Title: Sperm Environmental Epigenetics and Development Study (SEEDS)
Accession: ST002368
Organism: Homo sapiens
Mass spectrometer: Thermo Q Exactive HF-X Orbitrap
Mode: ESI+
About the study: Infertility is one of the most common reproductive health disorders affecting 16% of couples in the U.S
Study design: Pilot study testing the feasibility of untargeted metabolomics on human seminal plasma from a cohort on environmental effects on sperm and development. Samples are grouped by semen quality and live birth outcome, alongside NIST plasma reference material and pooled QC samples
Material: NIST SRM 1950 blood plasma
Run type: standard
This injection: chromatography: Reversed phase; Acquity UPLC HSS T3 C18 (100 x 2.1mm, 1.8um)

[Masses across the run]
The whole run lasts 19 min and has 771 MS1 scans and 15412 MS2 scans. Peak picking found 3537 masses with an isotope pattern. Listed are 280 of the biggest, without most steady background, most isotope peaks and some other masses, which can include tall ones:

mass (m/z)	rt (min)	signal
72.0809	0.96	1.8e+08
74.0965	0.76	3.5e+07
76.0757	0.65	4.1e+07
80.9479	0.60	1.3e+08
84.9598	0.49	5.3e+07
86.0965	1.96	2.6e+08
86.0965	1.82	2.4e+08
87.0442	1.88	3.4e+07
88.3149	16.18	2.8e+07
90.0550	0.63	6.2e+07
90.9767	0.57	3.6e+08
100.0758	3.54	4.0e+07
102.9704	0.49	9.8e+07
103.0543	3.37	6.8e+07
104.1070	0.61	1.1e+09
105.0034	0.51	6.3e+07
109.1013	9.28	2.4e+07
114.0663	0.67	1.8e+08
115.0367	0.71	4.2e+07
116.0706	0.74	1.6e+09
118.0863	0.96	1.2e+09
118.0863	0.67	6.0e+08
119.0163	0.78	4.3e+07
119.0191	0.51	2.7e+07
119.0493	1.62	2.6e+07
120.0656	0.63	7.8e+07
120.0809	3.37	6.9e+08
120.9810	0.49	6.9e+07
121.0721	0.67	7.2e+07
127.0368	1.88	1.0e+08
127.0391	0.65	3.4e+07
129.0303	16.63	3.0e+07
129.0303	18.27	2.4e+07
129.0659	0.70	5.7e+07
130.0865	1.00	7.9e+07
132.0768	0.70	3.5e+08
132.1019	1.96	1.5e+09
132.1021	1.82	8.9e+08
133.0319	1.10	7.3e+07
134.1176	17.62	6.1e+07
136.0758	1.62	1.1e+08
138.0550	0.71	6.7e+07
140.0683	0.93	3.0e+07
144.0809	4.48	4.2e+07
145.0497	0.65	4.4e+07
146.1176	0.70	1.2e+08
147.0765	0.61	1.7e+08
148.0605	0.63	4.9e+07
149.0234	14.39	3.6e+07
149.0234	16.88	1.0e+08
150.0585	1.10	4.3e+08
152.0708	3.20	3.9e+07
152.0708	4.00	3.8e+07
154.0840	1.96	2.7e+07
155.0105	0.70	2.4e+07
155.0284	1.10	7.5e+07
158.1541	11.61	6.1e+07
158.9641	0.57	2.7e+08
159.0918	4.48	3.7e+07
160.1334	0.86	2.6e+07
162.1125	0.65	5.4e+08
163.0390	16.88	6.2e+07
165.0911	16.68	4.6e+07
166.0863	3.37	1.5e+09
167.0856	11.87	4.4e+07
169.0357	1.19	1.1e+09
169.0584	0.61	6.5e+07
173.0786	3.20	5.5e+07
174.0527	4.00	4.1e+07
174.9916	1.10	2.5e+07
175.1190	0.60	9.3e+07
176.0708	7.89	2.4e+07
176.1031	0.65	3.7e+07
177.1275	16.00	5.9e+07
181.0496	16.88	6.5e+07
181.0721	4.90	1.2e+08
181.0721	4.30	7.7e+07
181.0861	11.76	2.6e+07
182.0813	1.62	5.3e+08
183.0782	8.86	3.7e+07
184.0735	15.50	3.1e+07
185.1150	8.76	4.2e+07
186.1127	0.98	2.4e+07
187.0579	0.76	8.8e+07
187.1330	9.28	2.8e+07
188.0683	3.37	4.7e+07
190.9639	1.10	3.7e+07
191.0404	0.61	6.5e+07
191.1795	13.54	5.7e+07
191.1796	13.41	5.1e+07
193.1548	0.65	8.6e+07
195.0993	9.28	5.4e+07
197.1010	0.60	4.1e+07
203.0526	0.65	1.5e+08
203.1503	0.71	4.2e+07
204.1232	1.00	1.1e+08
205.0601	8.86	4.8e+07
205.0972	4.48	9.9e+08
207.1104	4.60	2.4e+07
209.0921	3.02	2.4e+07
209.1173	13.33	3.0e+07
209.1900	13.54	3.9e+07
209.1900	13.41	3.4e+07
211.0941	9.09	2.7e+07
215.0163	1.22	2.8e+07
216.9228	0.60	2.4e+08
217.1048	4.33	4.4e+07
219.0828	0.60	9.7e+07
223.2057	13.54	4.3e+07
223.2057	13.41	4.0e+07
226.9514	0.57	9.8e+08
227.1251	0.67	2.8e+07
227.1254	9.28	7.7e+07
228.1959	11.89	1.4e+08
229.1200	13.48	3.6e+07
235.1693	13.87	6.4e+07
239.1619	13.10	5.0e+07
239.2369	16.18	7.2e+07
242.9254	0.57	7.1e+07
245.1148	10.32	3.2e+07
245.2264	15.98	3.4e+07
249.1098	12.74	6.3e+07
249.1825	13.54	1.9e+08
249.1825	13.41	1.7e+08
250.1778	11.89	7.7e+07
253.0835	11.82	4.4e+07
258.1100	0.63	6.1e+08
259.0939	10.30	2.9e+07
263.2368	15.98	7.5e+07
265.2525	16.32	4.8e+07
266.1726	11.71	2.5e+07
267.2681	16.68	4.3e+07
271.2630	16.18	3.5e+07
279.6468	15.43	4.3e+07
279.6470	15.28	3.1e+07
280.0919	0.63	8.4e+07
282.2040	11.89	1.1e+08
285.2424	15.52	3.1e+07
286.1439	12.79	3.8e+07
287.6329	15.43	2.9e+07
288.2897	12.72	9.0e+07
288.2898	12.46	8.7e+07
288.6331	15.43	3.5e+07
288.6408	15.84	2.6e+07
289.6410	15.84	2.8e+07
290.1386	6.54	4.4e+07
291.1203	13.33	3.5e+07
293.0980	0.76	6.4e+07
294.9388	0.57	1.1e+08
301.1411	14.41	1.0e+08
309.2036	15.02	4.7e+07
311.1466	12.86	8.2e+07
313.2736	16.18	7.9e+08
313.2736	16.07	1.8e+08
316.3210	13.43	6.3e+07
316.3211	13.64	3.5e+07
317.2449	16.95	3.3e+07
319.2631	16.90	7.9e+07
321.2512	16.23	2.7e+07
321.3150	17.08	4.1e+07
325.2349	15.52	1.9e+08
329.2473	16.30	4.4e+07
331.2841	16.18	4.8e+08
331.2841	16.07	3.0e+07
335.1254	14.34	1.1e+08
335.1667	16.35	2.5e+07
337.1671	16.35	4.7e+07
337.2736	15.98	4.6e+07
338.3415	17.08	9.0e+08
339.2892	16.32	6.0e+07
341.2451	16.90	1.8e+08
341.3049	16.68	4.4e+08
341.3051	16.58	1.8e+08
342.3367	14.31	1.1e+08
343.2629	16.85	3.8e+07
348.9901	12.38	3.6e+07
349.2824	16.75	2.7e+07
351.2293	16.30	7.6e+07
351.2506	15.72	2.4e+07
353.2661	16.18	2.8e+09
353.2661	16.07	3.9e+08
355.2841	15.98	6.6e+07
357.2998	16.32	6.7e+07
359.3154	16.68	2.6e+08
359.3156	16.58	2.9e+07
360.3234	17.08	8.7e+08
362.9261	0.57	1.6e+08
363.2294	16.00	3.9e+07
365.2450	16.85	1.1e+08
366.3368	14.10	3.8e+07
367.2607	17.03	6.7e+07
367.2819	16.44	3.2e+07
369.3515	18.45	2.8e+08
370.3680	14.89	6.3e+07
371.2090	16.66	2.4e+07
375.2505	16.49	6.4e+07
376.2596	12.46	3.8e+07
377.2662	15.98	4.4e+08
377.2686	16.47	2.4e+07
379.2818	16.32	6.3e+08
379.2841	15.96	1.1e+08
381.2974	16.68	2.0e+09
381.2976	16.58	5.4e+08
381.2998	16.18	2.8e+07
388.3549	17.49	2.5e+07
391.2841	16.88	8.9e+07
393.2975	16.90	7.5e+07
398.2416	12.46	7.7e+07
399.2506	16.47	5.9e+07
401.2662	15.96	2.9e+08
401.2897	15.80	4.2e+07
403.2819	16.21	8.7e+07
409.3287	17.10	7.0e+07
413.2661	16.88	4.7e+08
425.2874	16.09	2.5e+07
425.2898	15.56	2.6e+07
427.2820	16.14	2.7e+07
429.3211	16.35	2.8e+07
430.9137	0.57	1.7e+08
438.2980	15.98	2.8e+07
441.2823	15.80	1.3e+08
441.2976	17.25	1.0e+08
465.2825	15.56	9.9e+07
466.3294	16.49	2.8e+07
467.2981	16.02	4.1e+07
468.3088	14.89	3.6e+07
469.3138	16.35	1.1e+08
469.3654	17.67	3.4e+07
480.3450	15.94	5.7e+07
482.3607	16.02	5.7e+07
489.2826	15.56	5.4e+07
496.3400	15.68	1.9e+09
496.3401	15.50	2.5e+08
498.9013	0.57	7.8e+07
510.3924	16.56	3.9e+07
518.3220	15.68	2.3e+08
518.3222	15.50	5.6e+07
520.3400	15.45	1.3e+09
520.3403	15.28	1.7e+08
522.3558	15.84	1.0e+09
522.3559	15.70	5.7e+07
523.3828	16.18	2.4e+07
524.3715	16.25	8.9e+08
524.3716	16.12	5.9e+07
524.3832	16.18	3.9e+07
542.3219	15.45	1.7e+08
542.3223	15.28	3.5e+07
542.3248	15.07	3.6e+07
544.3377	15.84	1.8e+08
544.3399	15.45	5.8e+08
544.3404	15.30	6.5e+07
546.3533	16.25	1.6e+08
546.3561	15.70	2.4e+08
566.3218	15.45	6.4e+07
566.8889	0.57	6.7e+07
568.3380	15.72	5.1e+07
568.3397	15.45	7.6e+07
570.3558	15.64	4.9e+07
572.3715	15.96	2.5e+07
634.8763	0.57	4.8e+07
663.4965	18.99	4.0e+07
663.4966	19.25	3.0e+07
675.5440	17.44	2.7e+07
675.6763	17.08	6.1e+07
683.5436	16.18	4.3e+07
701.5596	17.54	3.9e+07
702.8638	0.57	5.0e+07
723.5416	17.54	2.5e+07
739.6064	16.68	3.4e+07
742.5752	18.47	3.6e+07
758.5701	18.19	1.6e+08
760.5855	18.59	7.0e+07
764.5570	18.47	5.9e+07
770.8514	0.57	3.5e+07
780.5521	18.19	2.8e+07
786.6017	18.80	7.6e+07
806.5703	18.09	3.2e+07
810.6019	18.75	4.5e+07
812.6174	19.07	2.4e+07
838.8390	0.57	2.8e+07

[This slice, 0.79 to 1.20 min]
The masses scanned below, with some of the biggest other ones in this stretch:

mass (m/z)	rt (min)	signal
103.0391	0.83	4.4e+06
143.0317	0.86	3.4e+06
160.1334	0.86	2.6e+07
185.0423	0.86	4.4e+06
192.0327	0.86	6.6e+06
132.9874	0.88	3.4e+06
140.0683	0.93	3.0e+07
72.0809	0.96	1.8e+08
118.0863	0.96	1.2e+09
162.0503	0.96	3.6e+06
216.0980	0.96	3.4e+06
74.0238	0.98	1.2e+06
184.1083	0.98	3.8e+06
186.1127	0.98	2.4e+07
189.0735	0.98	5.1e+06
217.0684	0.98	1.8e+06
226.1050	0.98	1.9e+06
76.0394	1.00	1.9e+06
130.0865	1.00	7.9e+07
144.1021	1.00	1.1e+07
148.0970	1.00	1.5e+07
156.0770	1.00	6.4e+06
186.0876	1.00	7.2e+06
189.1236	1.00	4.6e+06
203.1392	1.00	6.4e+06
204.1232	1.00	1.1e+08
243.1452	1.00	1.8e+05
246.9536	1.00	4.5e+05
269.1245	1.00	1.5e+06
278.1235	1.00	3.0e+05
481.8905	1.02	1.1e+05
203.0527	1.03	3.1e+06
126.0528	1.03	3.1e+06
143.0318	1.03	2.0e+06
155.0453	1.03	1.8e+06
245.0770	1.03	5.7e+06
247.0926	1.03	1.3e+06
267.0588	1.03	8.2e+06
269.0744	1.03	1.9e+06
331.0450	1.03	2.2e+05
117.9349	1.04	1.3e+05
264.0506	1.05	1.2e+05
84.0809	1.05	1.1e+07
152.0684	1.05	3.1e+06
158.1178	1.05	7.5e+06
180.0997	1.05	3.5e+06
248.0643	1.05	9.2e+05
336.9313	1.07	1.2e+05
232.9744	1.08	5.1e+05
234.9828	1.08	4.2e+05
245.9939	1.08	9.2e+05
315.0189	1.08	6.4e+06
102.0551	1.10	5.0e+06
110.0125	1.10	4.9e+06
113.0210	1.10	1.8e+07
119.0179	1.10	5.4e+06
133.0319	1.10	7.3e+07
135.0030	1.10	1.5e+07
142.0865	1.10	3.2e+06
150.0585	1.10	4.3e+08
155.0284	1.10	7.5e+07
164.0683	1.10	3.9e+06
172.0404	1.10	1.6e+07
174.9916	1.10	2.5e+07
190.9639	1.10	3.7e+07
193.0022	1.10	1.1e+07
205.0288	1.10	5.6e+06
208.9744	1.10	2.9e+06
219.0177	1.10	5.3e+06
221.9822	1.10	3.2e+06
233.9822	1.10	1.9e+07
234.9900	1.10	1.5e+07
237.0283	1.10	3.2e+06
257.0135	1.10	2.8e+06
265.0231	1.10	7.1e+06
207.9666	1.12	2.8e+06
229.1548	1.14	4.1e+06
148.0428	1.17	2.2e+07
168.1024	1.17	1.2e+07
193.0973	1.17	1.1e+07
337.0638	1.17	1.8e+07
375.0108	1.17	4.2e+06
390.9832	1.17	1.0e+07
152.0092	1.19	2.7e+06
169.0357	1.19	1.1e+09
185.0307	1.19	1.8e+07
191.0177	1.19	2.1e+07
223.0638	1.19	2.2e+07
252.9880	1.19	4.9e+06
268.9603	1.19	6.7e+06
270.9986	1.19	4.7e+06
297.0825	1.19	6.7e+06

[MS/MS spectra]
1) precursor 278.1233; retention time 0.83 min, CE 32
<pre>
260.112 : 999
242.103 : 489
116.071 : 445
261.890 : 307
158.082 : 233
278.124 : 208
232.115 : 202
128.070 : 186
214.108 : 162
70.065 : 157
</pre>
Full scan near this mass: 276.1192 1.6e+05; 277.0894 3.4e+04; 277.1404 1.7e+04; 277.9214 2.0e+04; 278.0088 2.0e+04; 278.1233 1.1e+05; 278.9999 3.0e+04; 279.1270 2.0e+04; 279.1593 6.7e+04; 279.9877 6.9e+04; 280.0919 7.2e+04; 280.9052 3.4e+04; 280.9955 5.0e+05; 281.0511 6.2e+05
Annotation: C11H20NO7+; most likely C11H19NO7 as [M+H]+. No structure assigned. Confidence 0.96. Class: Carboxylic acids and derivatives.
Ranked candidates for C11H19NO7 [M+H]+: N-(1-Deoxy-1-fructosyl)proline, O=C(O)C1CCCN1CC1(O)OC(CO)C(O)C1O: 27% | O=C(O)C1CCCN1CC1(O)OCC(O)C(O)C1O: 16% | O=C(OCC1OC(O)C(O)C(O)C1O)C1CCCN1: 4% | O=CC(O)C(O)C(O)C(O)CN1CCCC1C(=O)O (in silico): 4% | other: 49%
Peak formulas, by exact mass: m/z 70.065 C4H8N+ | m/z 116.071 C5H10NO2+ | m/z 128.070 C6H10NO2+ | m/z 158.082 C7H12NO3+ | m/z 214.108 C10H16NO4+ (loss of CH2O2 + H2O) | m/z 242.103 C11H16NO5+ (loss of 2 H2O) | m/z 260.112 C11H18NO6+ (loss of H2O) | m/z 278.124 C11H20NO7+ precursor

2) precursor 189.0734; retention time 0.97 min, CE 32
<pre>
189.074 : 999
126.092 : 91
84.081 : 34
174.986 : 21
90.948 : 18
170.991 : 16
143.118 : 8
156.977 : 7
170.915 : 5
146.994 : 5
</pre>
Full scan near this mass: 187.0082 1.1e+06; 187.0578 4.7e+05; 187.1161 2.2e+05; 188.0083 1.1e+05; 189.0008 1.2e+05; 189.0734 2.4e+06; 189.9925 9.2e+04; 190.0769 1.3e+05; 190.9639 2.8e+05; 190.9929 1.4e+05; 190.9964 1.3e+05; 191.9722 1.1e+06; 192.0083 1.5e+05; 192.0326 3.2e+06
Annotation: Small ions: 84.081 C5H10N+. Formula: undetermined. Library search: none.

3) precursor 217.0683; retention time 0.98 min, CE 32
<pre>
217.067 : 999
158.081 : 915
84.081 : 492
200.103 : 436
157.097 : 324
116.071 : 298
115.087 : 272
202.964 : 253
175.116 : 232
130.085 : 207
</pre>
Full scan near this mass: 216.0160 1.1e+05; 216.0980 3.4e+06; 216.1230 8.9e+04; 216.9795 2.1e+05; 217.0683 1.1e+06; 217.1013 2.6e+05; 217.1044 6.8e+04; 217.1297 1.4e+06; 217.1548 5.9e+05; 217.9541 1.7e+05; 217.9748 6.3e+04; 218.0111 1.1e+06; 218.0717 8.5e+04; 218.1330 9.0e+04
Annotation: Formula: undetermined. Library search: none. The spectrum may be mixed.

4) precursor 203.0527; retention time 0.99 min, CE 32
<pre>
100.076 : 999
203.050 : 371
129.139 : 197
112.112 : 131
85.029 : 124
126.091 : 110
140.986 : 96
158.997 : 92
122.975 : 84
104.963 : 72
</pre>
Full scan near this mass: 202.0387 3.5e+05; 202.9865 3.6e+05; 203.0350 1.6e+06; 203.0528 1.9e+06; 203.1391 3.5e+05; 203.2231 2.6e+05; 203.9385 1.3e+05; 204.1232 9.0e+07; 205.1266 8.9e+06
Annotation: Tentative composition C6H12NaO6+. Much of the strong signal is not assigned to this ion. The spectrum may be mixed.

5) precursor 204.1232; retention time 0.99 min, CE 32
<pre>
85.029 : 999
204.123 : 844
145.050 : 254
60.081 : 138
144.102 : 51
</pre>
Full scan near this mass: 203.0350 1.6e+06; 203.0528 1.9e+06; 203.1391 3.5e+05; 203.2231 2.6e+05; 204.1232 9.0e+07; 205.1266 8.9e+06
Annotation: Composition C9H18NO4+; not identified further. Confidence 1.00. Class: Carboxylic acids and derivatives.
Peak formulas, by exact mass: m/z 60.081 C3H10N+ | m/z 85.029 C4H5O2+ | m/z 144.102 C7H14NO2+ (loss of C2H4O2) | m/z 145.050 C6H9O4+ (loss of C3H9N) | m/z 204.123 C9H18NO4+ precursor

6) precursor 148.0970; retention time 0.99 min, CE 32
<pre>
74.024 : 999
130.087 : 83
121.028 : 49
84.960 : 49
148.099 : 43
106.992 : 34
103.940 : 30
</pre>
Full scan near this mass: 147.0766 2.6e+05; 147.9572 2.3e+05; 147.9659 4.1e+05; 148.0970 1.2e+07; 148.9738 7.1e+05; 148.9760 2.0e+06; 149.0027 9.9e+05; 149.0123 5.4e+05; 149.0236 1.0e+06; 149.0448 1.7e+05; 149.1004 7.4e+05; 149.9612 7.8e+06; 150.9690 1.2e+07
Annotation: Composition C6H14NO3+; not identified further. Confidence 1.00. Class: Carboxylic acids and derivatives.
Peak formulas, by exact mass: m/z 74.024 C2H4NO2+ (loss of C4H10O) | m/z 130.087 C6H12NO2+ (loss of H2O)

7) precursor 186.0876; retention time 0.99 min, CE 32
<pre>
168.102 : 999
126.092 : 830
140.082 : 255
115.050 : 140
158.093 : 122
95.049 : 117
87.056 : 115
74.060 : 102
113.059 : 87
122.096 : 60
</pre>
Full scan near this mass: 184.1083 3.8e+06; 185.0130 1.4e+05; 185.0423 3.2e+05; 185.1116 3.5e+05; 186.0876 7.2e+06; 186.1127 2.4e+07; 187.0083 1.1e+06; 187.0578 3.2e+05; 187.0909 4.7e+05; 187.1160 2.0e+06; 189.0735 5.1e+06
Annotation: Composition C7H12N3O3+; not identified further. A better scan would help confirm this. The spectrum may be mixed.

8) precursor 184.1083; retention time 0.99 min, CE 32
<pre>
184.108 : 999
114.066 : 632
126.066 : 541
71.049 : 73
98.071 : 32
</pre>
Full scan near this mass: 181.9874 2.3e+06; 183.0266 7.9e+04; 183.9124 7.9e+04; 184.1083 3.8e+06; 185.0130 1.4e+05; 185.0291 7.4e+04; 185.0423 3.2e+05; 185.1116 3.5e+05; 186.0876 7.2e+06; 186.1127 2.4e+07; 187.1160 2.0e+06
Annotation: C8H14N3O2+; most likely C8H13N3O2 as [M+H]+. No structure assigned. Confidence 0.78.
Peak formulas, by exact mass: m/z 71.049 C4H7O+ | m/z 98.071 C4H8N3+ (loss of C4H6O2) | m/z 114.066 C4H8N3O+ (loss of C4H6O) | m/z 126.066 C5H8N3O+ (loss of C3H6O) | m/z 184.108 C8H14N3O2+ precursor

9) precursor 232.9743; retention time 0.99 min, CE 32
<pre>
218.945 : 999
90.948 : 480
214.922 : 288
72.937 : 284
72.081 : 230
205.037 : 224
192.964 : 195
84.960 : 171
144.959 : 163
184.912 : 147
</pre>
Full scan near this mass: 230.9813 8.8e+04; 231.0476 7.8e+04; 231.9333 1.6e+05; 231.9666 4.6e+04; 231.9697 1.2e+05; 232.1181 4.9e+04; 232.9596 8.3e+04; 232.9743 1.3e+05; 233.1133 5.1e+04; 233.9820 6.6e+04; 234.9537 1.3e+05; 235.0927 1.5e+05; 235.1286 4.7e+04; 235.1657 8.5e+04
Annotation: Likely inorganic or metal-containing ion. Confidence 0.65.

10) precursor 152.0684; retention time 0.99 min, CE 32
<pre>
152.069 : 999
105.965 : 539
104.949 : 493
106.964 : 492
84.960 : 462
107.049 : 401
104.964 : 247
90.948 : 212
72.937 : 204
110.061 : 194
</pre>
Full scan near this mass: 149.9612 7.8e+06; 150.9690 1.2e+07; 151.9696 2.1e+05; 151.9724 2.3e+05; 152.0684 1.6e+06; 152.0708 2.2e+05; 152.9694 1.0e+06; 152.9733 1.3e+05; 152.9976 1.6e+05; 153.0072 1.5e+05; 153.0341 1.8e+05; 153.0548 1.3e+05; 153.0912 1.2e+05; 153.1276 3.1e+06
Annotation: Tentative composition C6H11NNaO2+. This ion alone may not settle the call. Much of the strong signal is not assigned to this ion.

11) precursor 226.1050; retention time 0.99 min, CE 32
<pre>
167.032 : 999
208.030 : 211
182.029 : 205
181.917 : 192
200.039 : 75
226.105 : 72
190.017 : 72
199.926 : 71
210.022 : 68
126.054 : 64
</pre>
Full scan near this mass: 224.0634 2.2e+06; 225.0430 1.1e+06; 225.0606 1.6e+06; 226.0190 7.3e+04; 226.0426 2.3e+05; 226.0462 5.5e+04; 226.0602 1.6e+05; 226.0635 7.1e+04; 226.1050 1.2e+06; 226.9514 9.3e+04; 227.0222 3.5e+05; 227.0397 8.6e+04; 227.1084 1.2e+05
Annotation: [M+Na]+ of C9H17NO4, probably Acetylcarnitine, CC(=O)OC(CC(=O)O)C[N+](C)(C)C. Confidence 0.75. Class: Carboxylic acids and derivatives. This ion alone may not settle the call.
Peak formulas, by exact mass: m/z 167.032 C6H8NaO4+ (loss of C3H9N) | m/z 226.105 C9H17NNaO4+ precursor

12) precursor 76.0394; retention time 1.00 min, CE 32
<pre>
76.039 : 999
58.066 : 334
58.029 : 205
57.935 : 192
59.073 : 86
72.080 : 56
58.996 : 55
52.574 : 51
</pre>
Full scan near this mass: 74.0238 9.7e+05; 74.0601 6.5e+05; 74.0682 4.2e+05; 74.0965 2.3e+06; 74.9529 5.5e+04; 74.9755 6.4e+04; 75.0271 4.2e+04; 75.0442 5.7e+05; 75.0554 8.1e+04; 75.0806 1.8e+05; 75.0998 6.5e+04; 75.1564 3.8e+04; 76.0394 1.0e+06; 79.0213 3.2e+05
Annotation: Composition C2H6NO2+; not identified further.

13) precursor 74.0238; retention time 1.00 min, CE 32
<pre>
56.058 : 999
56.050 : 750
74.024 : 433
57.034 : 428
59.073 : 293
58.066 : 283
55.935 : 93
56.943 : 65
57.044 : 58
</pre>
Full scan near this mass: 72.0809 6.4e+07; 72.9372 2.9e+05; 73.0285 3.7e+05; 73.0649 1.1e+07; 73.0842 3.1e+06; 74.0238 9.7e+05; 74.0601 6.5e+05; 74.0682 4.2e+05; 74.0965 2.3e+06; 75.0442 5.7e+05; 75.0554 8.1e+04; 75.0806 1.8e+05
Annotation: Elutes with scan 6, which has this ion among its fragments, so it may be a piece formed before the scan. Going by this scan only: Composition C2H4NO2+; not identified further. Possibly formed in the source. The spectrum may be mixed.

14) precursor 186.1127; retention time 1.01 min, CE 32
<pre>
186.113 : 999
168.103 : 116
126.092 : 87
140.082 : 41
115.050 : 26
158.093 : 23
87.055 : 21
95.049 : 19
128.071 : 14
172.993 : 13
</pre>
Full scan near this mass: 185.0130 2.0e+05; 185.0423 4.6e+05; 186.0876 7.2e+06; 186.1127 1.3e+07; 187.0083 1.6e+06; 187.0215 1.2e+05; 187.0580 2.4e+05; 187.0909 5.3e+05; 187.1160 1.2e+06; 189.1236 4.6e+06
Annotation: C9H16NO3+; most likely C9H15NO3 as [M+H]+. No structure assigned. A better scan would help confirm this. Confidence 0.82.
Ranked candidates for C9H15NO3 [M+H]+: Ecgonine, CN1C2CCC1C(C(=O)O)C(O)C2: 13% | CC1(O)CN2CCCC2C1C(=O)O: 6% | Otonecine, CN1CC=C(CO)C(=O)C(O)CC1: 3% | other: 78%
Peak formulas, by exact mass: m/z 95.049 C6H7O+ (loss of C3H9NO2) | m/z 126.092 C7H12NO+ (loss of C2H4O2) | m/z 128.071 C6H10NO2+ (loss of C3H6O) | m/z 168.103 C9H14NO2+ (loss of H2O) | m/z 186.113 C9H16NO3+ precursor

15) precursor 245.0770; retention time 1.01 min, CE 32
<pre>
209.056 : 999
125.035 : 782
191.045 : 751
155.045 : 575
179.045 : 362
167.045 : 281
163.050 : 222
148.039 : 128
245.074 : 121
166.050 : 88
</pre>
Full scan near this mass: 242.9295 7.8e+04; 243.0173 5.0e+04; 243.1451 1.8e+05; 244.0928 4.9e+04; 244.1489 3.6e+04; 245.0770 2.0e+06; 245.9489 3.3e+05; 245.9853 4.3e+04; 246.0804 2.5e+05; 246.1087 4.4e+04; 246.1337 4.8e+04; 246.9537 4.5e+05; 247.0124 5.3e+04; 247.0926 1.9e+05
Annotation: C9H12N2O6, seen as [M+H]+. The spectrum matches Pseudouridine, O=c1[nH]cc(C2OC(CO)C(O)C2O)c(=O)[nH]1 (MSI level 2). Belongs to Nucleoside and nucleotide analogues.
Peak formulas, by exact mass: m/z 125.035 C5H5N2O2+ | m/z 148.039 C8H6NO2+ | m/z 155.045 C6H7N2O3+ (loss of C3H6O3) | m/z 163.050 C8H7N2O2+ | m/z 166.050 C8H8NO3+ (loss of CH5NO3) | m/z 167.045 C7H7N2O3+ (loss of C2H6O3) | m/z 179.045 C8H7N2O3+ | m/z 191.045 C9H7N2O3+ (loss of 3 H2O) | m/z 209.056 C9H9N2O4+ (loss of 2 H2O)

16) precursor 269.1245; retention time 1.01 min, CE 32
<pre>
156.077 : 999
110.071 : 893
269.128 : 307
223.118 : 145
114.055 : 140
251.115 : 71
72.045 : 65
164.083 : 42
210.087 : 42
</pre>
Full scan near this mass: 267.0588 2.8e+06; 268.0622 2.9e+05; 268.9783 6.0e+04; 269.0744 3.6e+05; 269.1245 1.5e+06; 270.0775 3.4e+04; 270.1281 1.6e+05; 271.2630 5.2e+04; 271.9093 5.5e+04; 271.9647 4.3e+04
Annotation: [M+H]+ of N-Acetyl-L-carnosine (C11H16N4O4); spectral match. CC(=O)NCCC(=O)NC(Cc1cnc[nH]1)C(=O)O No standard was run, so an isomer is possible. Compound class: Peptidomimetics.
Peak formulas, by exact mass: m/z 72.045 C3H6NO+ | m/z 110.071 C5H8N3+ histidine immonium | m/z 114.055 C5H8NO2+ | m/z 156.077 C6H10N3O2+ | m/z 164.083 C8H10N3O+ | m/z 210.087 C9H12N3O3+ (loss of C2H5NO)

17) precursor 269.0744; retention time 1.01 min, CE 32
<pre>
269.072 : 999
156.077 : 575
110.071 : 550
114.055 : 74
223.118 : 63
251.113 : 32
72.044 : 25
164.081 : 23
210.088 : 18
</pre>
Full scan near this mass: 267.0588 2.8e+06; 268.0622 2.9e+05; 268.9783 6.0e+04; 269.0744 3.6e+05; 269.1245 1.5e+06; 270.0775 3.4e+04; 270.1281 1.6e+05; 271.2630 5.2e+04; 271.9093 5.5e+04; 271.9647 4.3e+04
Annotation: Small ions: 114.055 C5H8NO2+, 110.071 C5H8N3+. Formula: undetermined. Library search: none. The spectrum may be mixed.

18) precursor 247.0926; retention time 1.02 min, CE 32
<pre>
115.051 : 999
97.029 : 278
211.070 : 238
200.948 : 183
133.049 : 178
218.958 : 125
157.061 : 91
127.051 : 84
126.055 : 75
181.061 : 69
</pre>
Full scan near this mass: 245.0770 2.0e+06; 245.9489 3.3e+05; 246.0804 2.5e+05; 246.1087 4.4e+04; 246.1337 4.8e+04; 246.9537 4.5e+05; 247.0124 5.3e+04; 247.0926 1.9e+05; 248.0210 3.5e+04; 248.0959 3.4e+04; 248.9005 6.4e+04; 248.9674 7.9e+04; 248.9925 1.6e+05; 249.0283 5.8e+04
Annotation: [M+H]+ of C9H14N2O6, probably 5,6-Dihydrouridine, O=C1CCN(C2OC(CO)C(O)C2O)C(=O)N1. Confidence 0.70. Class: Organooxygen compounds. The spectrum may be mixed.
Ranked candidates for C9H14N2O6 [M+H]+: 5,6-Dihydrouridine, O=C1CCN(C2OC(CO)C(O)C2O)C(=O)N1: 70% | other: 30%
Peak formulas, by exact mass: m/z 97.029 C5H5O2+ | m/z 115.051 C4H7N2O2+ | m/z 126.055 C6H8NO2+ | m/z 133.049 C5H9O4+ | m/z 157.061 C6H9N2O3+ (loss of C3H6O3) | m/z 181.061 C8H9N2O3+

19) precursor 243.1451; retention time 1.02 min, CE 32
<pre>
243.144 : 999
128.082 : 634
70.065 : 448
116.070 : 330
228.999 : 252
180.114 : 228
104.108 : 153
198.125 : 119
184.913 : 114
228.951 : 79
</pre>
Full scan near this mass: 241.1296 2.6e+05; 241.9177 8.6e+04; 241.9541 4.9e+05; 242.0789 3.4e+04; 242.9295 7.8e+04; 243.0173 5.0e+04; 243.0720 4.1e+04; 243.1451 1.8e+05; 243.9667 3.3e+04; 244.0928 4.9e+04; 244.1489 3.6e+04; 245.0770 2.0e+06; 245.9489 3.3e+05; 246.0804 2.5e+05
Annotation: Ranked ion formulas (unconfirmed): C10H19N4O3+, score 0.89. Top candidate: [M+H]+ of C10H18N4O3. If C10H19N4O3+: peaks explained: 128.082 C5H10N3O+, 116.070 C5H10NO2+, 104.108 C5H14NO+, 70.065 C4H8N+. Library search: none.

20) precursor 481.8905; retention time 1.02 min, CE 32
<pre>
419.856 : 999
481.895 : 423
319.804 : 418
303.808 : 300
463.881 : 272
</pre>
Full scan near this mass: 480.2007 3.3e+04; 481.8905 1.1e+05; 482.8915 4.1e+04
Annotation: Likely inorganic or metal-containing ion. Confidence 0.80.

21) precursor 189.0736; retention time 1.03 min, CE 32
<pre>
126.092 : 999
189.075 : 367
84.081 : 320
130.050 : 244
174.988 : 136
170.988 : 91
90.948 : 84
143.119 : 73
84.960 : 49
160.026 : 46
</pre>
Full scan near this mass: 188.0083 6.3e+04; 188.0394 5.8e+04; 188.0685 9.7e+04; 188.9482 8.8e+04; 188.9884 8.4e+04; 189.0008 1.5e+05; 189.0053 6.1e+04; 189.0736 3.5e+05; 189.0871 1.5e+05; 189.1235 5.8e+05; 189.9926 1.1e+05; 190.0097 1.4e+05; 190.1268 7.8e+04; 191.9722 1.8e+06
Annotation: Small ions: 130.050 C5H8NO3+, 84.081 C5H10N+. Formula: undetermined. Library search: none. The spectrum may be mixed.

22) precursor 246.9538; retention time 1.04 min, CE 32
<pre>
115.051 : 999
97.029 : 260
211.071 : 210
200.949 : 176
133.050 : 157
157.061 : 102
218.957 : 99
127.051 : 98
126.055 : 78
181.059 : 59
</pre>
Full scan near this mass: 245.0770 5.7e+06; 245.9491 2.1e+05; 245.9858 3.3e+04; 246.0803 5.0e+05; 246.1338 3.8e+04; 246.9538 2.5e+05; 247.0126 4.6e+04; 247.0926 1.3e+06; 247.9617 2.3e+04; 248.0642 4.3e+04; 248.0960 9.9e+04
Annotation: Formula: undetermined. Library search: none. The spectrum may be mixed.

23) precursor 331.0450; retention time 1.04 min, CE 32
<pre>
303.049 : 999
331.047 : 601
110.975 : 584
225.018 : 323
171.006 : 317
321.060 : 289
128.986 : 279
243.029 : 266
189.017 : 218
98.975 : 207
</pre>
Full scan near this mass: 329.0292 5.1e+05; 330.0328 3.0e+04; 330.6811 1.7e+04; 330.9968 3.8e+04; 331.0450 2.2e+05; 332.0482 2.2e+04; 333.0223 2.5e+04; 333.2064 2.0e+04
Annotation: Tentative composition C16H11O8+.

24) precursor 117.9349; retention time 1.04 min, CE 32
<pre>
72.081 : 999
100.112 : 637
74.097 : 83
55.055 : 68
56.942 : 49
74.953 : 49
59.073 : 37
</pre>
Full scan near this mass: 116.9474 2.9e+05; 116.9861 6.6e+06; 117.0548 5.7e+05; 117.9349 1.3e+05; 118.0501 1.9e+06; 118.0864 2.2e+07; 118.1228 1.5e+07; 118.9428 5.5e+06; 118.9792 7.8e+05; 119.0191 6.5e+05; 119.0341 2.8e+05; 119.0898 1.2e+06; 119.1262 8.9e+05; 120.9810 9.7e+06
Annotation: Formula: undetermined. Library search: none. The spectrum may be mixed.

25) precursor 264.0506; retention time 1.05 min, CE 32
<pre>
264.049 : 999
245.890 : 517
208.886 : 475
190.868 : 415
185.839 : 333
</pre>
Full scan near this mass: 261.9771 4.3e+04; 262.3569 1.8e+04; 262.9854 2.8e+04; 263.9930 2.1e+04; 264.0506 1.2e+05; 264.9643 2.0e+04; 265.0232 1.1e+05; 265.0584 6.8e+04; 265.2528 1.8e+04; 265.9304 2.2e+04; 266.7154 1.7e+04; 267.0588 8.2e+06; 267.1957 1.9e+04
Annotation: Likely inorganic or metal-containing ion. Confidence 0.65.

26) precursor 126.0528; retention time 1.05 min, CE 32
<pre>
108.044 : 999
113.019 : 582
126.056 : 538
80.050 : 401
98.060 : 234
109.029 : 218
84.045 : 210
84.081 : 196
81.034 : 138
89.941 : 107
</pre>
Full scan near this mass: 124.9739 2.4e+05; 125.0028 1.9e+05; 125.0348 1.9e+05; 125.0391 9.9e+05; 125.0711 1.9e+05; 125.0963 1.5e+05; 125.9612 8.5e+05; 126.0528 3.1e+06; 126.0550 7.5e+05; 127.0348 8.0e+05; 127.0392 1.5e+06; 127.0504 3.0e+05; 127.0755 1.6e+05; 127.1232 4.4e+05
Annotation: Small ions: 84.045 C4H6NO+. Formula: undetermined. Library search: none.

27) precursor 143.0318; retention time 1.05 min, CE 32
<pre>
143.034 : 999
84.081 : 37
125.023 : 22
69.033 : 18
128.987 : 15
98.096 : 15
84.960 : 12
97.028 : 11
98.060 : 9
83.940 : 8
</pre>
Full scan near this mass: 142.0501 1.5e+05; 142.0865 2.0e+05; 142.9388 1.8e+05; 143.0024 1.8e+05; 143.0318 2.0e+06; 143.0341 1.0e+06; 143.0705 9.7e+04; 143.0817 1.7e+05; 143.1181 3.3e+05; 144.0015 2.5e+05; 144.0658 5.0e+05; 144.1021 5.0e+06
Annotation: Small ions: 97.028 C5H5O2+. Formula: undetermined. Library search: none. The spectrum may be mixed.

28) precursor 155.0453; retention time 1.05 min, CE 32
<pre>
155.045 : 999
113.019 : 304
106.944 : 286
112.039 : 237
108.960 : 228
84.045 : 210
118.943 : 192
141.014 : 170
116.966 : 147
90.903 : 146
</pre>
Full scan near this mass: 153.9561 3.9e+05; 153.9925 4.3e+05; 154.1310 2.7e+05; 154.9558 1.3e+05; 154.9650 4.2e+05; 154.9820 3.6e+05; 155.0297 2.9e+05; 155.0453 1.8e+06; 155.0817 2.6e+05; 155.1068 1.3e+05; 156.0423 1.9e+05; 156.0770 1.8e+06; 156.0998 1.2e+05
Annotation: Appears at about the same time as scan 15, which has this ion among its fragments, so it may be a piece broken off in the ion source. From this scan alone: Tentative composition C6H7N2O3+. This spectrum alone may not be enough to confirm it. Much of the strong signal is not assigned to this ion. The spectrum may be mixed.

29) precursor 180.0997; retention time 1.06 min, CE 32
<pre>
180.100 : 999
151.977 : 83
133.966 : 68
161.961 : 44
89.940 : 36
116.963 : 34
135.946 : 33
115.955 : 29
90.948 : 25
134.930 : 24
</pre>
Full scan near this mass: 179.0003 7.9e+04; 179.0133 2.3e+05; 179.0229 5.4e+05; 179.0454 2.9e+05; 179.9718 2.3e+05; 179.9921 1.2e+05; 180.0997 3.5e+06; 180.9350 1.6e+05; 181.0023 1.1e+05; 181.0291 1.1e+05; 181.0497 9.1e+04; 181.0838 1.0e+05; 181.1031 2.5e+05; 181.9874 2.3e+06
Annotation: Composition C8H15NNaO2+; not identified further. This ion alone may not settle the call.

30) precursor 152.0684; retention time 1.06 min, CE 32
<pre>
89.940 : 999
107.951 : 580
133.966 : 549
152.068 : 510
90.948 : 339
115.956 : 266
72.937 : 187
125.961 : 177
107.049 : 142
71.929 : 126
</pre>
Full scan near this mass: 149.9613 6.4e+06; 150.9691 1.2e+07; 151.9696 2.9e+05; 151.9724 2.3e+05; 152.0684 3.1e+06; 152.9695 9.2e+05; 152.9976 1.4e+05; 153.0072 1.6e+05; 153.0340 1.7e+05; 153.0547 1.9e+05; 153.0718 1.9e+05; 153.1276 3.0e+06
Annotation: Tentative composition C6H11NNaO2+. This ion alone may not settle the call. Much of the strong signal is not assigned to this ion.

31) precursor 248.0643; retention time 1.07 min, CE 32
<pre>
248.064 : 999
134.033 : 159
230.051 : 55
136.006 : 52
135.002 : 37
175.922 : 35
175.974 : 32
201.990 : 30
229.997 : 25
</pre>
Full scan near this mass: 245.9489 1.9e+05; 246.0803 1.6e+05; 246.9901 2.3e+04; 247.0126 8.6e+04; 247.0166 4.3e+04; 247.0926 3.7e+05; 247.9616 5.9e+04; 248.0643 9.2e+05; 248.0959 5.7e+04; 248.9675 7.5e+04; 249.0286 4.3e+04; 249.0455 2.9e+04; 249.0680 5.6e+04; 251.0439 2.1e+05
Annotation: Composition C9H11N3NaO4+; not identified further. A better scan would help confirm this.

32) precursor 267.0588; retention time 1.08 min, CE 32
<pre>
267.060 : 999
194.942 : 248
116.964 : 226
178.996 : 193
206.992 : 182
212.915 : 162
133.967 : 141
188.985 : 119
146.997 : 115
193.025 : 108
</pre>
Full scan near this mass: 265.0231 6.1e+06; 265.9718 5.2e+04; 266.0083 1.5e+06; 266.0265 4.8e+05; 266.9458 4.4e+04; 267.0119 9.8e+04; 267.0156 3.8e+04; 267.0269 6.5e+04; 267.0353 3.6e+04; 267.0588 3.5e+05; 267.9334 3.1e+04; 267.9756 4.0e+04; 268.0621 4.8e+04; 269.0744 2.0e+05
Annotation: Appears at about the same time as scan 15, and together they fit one molecule, C9H12N2O6, as [M+H]+ there and [M+Na]+ here. That would make the ion C9H12N2NaO6+.

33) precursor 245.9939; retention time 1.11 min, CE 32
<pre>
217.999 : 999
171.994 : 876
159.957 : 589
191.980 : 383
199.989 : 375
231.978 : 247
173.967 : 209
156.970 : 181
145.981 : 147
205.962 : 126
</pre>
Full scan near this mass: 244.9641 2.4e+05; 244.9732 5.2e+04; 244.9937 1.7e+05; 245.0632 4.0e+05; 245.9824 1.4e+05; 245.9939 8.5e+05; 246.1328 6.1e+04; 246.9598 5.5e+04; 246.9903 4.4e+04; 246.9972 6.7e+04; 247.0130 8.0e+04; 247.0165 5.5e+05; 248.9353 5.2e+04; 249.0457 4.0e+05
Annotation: Likely inorganic or metal-containing ion. Confidence 0.80.

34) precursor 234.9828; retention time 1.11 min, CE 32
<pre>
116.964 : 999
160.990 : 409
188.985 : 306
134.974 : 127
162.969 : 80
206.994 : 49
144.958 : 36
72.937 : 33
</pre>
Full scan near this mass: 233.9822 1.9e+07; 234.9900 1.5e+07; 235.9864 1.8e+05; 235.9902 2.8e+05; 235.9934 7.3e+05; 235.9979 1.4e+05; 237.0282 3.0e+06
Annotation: Likely inorganic or metal-containing ion. Confidence 0.65. The spectrum may be mixed.

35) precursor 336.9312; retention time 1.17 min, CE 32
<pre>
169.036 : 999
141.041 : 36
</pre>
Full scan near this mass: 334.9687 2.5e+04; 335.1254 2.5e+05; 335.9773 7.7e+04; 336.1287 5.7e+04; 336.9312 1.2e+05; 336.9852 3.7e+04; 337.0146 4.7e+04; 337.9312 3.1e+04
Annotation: Likely inorganic or metal-containing ion. A better scan would help confirm this. Confidence 0.78.

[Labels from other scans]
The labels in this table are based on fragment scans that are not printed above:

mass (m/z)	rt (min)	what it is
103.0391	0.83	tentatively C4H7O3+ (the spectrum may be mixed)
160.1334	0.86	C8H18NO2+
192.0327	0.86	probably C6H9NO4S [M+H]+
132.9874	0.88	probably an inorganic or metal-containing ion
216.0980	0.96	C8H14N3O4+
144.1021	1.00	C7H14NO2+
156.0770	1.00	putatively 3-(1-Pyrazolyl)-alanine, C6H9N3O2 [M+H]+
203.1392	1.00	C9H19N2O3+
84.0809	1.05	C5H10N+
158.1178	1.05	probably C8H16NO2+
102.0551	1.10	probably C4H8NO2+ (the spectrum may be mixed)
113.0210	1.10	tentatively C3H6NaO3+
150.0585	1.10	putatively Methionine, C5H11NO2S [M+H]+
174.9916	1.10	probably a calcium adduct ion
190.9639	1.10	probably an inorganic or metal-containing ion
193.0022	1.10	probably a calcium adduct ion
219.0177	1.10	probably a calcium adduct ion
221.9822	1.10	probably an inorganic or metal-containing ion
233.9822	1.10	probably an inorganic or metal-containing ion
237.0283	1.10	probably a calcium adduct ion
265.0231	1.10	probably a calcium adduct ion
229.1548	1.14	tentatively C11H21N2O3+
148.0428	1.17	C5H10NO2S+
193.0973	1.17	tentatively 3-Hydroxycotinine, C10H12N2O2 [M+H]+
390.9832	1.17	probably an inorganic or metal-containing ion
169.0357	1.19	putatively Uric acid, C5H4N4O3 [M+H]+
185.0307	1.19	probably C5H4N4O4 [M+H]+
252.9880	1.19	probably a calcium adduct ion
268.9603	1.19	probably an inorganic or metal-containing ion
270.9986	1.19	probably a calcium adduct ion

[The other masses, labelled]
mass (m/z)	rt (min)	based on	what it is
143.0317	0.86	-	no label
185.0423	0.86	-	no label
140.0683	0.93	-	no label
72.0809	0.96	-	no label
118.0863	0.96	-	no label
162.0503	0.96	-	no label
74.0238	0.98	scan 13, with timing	C2H4NO2+, probably an in-source fragment of the molecule that gives 148.0970 (C6H14NO3+)
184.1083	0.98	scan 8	probably C8H13N3O2 [M+H]+
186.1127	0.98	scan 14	probably C9H15NO3 [M+H]+
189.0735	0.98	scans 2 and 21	no label
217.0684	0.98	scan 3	no label
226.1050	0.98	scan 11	likely Acetylcarnitine, C9H17NO4 [M+Na]+
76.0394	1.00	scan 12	probably C2H6NO2+
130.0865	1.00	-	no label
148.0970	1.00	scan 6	C6H14NO3+
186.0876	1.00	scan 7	probably C7H12N3O3+ (the spectrum may be mixed)
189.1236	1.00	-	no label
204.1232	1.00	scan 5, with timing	probably [M+H]+ of the molecule that gives 226.1050 (likely Acetylcarnitine)
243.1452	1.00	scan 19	no label
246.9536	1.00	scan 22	no label
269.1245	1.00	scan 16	putatively N-Acetyl-L-carnosine, C11H16N4O4 [M+H]+
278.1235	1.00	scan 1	probably C11H19NO7 [M+H]+
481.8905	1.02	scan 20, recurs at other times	probably an inorganic or metal-containing ion (perhaps background, or a peak's tail)
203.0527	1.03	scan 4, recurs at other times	tentatively C6H12NaO6+ (the spectrum may be mixed) (perhaps background, or a peak's tail)
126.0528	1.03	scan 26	no label
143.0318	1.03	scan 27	no label
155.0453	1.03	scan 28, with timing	C6H7N2O3+, probably an in-source fragment of the molecule that gives 245.0770 (putatively Pseudouridine)
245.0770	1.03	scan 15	putatively Pseudouridine, C9H12N2O6 [M+H]+
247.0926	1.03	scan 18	likely 5,6-Dihydrouridine, C9H14N2O6 [M+H]+ (the spectrum may be mixed)
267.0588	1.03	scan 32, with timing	probably [M+Na]+ of the molecule that gives 245.0770 (putatively Pseudouridine)
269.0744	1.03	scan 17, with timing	probably [M+Na]+ of the molecule that gives 247.0926 (likely 5,6-Dihydrouridine)
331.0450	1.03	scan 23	tentatively C16H11O8+
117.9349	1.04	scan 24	no label
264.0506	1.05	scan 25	probably an inorganic or metal-containing ion
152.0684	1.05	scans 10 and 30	tentatively C6H11NNaO2+ (the spectrum may be mixed)
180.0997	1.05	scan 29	probably C8H15NNaO2+
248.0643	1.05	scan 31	probably C9H11N3NaO4+
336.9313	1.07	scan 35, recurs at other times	probably an inorganic or metal-containing ion (perhaps background, or a peak's tail)
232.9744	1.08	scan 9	probably an inorganic or metal-containing ion
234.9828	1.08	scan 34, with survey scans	probably an isotope peak of 233.9822
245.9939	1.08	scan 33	probably an inorganic or metal-containing ion
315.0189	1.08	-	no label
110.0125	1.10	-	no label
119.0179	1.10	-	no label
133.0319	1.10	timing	probably [M+H-NH3]+ of the molecule that gives 150.0585 (putatively Methionine)
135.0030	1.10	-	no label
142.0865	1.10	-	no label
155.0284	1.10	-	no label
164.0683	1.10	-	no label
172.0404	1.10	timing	probably [M+Na]+ of the molecule that gives 150.0585 (putatively Methionine)
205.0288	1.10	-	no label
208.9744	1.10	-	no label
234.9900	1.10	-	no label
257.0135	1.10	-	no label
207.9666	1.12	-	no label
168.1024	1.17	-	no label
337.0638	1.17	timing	probably [2M+H]+ of the molecule that gives 169.0357 (putatively Uric acid)
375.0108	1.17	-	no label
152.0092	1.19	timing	probably [M+H-NH3]+ of the molecule that gives 169.0357 (putatively Uric acid)
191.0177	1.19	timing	probably [M+Na]+ of the molecule that gives 169.0357 (putatively Uric acid)
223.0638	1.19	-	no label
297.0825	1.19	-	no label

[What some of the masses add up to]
- At 0.98 min, 2 masses probably come from one molecule, likely Acetylcarnitine (C9H17NO4): 226.1050 [M+Na]+ and 204.1232 [M+H]+.
- At 1.03 min, 3 masses probably come from one molecule, putatively Pseudouridine (C9H12N2O6): 245.0770 [M+H]+, 267.0588 [M+Na]+ and 155.0453 fragment.
- At 1.03 min, 2 masses probably come from one molecule, likely 5,6-Dihydrouridine (C9H14N2O6): 247.0926 [M+H]+ and 269.0744 [M+Na]+.
- At 1.10 min, 3 masses probably come from one molecule, putatively Methionine (C5H11NO2S): 150.0585 [M+H]+, 172.0404 [M+Na]+ and 133.0319 [M+H-NH3]+.
- At 1.19 min, 4 masses probably come from one molecule, putatively Uric acid (C5H4N4O3): 169.0357 [M+H]+, 191.0177 [M+Na]+, 337.0638 [2M+H]+ and 152.0092 [M+H-NH3]+.